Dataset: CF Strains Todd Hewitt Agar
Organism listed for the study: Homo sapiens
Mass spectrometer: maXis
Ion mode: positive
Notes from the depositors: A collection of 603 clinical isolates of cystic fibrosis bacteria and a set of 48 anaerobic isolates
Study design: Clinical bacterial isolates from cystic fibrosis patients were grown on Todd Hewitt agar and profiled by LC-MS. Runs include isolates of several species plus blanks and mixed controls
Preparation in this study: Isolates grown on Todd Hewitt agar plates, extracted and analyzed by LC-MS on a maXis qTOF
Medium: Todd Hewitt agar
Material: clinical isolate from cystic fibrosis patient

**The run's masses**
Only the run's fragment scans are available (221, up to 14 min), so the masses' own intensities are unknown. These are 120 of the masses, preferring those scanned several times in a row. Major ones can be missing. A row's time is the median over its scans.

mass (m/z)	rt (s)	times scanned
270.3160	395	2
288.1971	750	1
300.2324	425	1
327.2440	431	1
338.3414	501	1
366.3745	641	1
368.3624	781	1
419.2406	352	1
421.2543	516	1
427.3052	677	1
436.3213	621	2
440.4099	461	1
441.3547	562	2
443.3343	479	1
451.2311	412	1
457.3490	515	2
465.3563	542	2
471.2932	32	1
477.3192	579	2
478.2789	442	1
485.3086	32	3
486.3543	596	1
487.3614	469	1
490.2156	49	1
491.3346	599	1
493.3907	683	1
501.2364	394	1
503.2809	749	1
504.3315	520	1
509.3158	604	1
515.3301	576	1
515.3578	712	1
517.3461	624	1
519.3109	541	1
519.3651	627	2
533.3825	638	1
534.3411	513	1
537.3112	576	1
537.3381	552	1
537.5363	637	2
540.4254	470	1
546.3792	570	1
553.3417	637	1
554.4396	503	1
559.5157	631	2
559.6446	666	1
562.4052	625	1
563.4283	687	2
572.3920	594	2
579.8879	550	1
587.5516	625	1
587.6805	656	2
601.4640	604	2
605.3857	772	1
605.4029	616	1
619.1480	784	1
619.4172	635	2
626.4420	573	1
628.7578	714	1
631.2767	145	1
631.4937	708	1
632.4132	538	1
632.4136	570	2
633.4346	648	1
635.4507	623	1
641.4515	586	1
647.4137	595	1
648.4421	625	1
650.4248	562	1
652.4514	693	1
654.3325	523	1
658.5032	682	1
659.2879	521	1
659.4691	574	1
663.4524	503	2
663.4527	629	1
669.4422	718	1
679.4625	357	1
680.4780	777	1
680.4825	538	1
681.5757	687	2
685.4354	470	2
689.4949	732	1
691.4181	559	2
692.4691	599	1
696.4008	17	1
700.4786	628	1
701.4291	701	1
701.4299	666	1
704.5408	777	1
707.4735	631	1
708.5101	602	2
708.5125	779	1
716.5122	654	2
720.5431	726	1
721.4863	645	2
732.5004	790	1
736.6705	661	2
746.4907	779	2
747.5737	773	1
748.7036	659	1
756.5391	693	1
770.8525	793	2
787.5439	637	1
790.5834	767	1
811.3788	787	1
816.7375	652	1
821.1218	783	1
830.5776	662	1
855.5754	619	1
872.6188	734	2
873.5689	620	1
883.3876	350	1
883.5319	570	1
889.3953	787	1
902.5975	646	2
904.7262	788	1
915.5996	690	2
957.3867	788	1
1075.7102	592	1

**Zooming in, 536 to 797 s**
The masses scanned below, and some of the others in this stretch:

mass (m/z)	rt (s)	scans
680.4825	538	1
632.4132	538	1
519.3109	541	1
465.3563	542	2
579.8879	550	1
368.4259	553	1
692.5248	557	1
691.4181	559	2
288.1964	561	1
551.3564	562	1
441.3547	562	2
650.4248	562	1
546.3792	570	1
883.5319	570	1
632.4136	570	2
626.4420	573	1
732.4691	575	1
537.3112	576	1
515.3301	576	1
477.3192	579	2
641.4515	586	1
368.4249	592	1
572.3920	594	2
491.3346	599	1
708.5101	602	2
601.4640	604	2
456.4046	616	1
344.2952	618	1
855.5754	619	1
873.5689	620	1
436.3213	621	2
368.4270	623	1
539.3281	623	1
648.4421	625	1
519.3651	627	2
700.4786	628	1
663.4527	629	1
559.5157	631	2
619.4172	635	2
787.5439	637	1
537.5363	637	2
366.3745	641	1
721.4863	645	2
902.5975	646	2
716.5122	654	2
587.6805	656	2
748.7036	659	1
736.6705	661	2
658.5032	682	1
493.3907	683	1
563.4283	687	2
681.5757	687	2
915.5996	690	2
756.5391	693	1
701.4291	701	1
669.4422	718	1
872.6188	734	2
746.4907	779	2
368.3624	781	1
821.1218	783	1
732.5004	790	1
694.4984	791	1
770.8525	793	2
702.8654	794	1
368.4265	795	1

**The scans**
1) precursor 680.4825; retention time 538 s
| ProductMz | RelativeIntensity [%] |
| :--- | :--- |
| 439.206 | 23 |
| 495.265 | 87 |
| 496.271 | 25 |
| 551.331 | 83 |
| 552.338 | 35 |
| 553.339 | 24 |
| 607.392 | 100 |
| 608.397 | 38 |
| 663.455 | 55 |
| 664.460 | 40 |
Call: Likely Tris(2,4-di-tert-butylphenyl)phosphate, CC(C)(C)c1ccc(OP(=O)(Oc2ccc(C(C)(C)C)cc2C(C)(C)C)Oc2ccc(C(C)(C)C)cc2C(C)(C)C)c(C(C)(C)C)c1 or a close isomer (C42H63O4P, [M+NH4]+). Likely class: Organic phosphoric acids and derivatives.
Candidates for C42H63O4P [M+NH4]+, with the chance of each:
Tris(2,4-di-tert-butylphenyl)phosphate, CC(C)(C)c1ccc(OP(=O)(Oc2ccc(C(C)(C)C)cc2C(C)(C)C)Oc2ccc(C(C)(C)C)cc2C(C)(C)C)c(C(C)(C)C)c1: 0.36
none of these: 0.64
Fragment ions:
495.265 C30H40O4P+
551.331 C34H48O4P+
553.339 C34H50O4P+
607.392 C38H56O4P+ (C4H11N lost)
663.455 C42H64O4P+ (NH3 lost)

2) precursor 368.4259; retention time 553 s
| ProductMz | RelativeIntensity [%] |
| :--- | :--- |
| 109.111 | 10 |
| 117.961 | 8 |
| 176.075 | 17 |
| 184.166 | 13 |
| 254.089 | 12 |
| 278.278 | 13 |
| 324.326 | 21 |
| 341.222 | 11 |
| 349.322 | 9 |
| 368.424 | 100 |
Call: Tentative composition C25H54N+. This scan alone may not settle the call.

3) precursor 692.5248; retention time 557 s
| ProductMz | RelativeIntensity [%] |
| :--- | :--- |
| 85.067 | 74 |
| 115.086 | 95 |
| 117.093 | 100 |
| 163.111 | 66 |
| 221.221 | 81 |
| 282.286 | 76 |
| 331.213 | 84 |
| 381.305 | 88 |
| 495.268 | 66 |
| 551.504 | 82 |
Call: Lipid: PE 32:0 (C37H74NO8P, [M+H]+).
Fragment ions:
163.111 C11H15O+
551.504 C35H67O4+

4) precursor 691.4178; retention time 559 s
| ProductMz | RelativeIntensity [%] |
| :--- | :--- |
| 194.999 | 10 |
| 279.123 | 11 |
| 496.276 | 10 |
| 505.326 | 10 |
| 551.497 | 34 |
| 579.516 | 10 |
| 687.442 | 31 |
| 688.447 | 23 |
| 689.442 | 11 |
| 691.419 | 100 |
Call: Tentative composition C40H60NaO8+. Another ion of the same compound would help confirm this.

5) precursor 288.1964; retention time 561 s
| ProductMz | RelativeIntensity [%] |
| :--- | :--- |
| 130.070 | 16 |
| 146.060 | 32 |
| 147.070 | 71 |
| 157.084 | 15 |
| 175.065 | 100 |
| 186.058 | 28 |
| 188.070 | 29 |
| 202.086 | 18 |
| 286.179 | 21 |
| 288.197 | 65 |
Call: The ion is C18H26NO2+. Much of the strong signal is not assigned to this ion.

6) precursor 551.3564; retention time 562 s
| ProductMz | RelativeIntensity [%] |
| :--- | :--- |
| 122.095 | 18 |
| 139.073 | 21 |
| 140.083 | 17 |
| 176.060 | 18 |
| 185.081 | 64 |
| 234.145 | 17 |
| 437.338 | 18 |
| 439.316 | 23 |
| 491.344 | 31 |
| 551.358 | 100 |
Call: Tentative composition C29H52NaO8+. This scan alone may not settle the call.

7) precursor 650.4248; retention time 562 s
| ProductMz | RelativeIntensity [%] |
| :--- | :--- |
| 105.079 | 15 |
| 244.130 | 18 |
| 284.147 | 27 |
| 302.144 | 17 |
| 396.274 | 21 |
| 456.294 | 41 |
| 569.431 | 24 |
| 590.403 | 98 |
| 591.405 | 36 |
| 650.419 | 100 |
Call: Tentative composition C36H60NO9+.

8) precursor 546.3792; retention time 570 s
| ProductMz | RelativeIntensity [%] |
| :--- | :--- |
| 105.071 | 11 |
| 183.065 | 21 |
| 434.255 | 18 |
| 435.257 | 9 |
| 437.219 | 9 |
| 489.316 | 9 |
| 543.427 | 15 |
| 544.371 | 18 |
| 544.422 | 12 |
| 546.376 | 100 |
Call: No formula scored well. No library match.

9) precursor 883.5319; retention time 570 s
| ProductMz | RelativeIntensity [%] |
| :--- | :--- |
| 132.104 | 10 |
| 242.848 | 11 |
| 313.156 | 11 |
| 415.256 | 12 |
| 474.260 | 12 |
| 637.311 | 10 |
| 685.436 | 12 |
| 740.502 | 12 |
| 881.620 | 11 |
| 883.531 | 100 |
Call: Tentative composition C45H81NaO13P+. Another ion of the same compound would help confirm this.

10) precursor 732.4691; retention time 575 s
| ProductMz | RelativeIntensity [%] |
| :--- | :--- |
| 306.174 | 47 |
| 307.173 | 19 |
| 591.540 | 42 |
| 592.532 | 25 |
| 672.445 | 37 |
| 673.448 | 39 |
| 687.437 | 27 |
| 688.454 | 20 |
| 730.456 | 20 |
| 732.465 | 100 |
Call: Precursor loses C2H4O2 to 672.445. No formula scored well. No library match.

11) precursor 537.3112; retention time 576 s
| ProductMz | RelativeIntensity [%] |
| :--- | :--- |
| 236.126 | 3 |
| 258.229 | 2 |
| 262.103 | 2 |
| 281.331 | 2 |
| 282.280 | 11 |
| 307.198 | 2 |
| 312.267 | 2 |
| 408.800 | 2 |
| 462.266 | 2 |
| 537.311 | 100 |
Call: Tentative composition C31H47NaO4P+. Another ion of the same compound would help confirm this.

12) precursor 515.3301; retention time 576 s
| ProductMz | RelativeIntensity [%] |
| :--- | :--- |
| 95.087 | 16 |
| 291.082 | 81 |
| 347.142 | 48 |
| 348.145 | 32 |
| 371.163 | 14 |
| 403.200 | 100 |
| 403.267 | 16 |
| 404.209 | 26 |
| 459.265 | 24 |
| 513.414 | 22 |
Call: Precursor loses C4H8 to 459.265. No formula scored well. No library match.

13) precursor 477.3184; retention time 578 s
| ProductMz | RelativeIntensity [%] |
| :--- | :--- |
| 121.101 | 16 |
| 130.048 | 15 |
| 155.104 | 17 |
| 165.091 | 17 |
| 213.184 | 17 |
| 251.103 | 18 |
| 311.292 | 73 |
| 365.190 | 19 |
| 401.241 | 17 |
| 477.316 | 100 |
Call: By mass alone: 121.101 C9H13+. No formula scored well. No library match.

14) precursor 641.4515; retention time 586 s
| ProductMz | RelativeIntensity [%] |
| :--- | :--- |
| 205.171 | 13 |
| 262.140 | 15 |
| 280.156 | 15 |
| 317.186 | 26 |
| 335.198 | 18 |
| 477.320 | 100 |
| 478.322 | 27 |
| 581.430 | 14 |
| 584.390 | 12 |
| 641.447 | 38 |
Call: Tentative composition C36H62N2NaO6+. Another ion of the same compound would help confirm this.
Fragment ions:
205.171 C13H21N2+
262.140 C13H21NNaO3+
584.390 C33H55NNaO6+ (C3H7N lost)
641.447 precursor

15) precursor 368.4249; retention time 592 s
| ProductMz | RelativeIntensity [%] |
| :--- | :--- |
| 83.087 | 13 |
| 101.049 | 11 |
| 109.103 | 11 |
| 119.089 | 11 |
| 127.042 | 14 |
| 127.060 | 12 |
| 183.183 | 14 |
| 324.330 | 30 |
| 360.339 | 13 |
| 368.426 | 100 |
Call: Tentative composition C25H54N+. This scan alone may not settle the call. Much of the strong signal is not assigned to this ion.

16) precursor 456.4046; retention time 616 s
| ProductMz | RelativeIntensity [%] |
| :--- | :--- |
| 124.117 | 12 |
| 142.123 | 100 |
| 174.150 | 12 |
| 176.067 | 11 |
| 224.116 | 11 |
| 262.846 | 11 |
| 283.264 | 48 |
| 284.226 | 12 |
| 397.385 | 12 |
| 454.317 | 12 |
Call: The ion is C27H54NO4+.
Fragment ions:
142.123 C8H16NO+
283.264 C18H35O2+

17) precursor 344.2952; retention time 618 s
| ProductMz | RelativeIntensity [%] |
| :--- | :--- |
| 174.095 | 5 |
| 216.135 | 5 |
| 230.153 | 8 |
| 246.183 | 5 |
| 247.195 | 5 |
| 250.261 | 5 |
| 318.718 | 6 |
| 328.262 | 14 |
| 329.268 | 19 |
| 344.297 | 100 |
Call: Tentative composition C23H38NO+. This scan alone may not settle the call.

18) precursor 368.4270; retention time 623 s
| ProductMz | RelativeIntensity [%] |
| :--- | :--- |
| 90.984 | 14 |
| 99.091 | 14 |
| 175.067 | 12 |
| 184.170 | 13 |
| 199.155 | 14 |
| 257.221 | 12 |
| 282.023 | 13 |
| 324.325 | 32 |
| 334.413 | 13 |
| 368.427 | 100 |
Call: Tentative composition C25H54N+. This scan alone may not settle the call. Much of the strong signal is not assigned to this ion.

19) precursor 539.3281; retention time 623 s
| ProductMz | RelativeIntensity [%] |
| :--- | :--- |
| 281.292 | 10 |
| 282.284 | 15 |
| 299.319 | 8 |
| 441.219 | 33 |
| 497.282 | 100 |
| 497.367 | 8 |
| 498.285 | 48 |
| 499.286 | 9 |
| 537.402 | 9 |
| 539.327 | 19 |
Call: C31H49NaO4P+; most likely C31H49O4P as [M+Na]+. No structure assigned. Likely class: Organic phosphoric acids and derivatives. Another ion of the same compound would help confirm this.
Fragment ions:
441.219 C24H35NaO4P+ (C7H14 lost)
497.282 C28H43NaO4P+ (C3H6 lost)
539.327 precursor

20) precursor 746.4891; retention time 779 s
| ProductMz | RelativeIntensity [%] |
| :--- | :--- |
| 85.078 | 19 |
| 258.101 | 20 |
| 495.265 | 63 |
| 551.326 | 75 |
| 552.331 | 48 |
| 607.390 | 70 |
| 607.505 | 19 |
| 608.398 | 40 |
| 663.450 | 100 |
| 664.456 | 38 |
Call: No formula scored well. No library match.

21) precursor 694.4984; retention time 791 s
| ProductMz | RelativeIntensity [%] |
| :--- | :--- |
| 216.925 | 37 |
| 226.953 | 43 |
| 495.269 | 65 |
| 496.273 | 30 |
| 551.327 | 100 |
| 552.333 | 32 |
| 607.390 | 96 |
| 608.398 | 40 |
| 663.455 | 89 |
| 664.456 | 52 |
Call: Precursor loses CH5N to 663.455. No formula scored well. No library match.

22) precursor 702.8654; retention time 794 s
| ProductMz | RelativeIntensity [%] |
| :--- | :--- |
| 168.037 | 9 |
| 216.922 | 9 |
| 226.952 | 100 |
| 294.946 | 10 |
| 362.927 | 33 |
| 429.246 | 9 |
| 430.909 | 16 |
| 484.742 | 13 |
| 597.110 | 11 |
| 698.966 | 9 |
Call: Reads as salt cluster ion. This scan alone may not settle the call.

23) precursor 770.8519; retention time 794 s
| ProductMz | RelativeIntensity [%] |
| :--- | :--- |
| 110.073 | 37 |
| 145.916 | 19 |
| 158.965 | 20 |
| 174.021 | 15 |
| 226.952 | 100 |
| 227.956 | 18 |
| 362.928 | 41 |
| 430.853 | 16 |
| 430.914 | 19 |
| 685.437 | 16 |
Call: Reads as salt cluster ion. This scan alone may not settle the call.

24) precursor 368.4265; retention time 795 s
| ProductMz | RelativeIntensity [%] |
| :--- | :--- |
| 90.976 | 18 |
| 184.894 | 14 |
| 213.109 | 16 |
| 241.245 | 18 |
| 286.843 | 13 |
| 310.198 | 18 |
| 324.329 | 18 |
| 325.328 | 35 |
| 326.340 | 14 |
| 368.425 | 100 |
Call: Tentative composition C25H54N+. This scan alone may not settle the call. Much of the strong signal is not assigned to this ion.

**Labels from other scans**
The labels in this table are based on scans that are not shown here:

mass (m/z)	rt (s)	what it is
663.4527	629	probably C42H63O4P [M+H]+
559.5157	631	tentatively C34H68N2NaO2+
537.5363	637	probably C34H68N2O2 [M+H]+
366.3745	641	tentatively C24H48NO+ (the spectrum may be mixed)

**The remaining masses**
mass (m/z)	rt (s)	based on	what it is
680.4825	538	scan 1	likely Tris(2,4-di-tert-butylphenyl)phosphate or an isomer, C42H63O4P [M+NH4]+, usually a lab contaminant
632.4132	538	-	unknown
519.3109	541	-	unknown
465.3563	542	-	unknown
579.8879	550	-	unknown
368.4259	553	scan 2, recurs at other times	tentatively C25H54N+ (perhaps background, or a peak's tail)
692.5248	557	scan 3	PE 32:0, C37H74NO8P [M+H]+
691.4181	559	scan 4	tentatively C40H60NaO8+
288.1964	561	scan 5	probably C18H26NO2+ (the spectrum may be mixed)
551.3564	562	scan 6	tentatively C29H52NaO8+
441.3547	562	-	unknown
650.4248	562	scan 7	tentatively C36H60NO9+
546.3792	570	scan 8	unknown
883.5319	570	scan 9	tentatively C45H81NaO13P+
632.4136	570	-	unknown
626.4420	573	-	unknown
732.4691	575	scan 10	unknown
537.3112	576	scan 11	tentatively C31H47NaO4P+
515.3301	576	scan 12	unknown
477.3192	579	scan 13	unknown
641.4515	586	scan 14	tentatively C36H62N2NaO6+
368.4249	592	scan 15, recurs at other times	tentatively C25H54N+ (the spectrum may be mixed) (perhaps background, or a peak's tail)
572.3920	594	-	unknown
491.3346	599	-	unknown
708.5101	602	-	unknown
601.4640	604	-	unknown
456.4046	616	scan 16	C27H54NO4+
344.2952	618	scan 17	tentatively C23H38NO+
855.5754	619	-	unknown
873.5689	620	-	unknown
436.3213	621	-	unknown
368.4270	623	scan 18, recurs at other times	tentatively C25H54N+ (the spectrum may be mixed) (perhaps background, or a peak's tail)
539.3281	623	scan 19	probably C31H49O4P [M+Na]+
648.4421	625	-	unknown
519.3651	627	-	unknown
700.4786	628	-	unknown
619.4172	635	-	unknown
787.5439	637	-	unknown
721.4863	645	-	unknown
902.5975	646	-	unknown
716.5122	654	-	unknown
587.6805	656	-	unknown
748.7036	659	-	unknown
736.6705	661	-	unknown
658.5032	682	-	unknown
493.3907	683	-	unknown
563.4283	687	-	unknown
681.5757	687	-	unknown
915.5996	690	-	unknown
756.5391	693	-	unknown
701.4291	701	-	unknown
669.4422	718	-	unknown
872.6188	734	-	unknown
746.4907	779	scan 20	unknown
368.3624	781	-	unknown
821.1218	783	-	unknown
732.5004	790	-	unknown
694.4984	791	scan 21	unknown
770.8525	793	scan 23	probably a salt cluster ion
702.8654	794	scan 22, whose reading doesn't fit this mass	unknown
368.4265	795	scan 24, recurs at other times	tentatively C25H54N+ (the spectrum may be mixed) (perhaps background, or a peak's tail)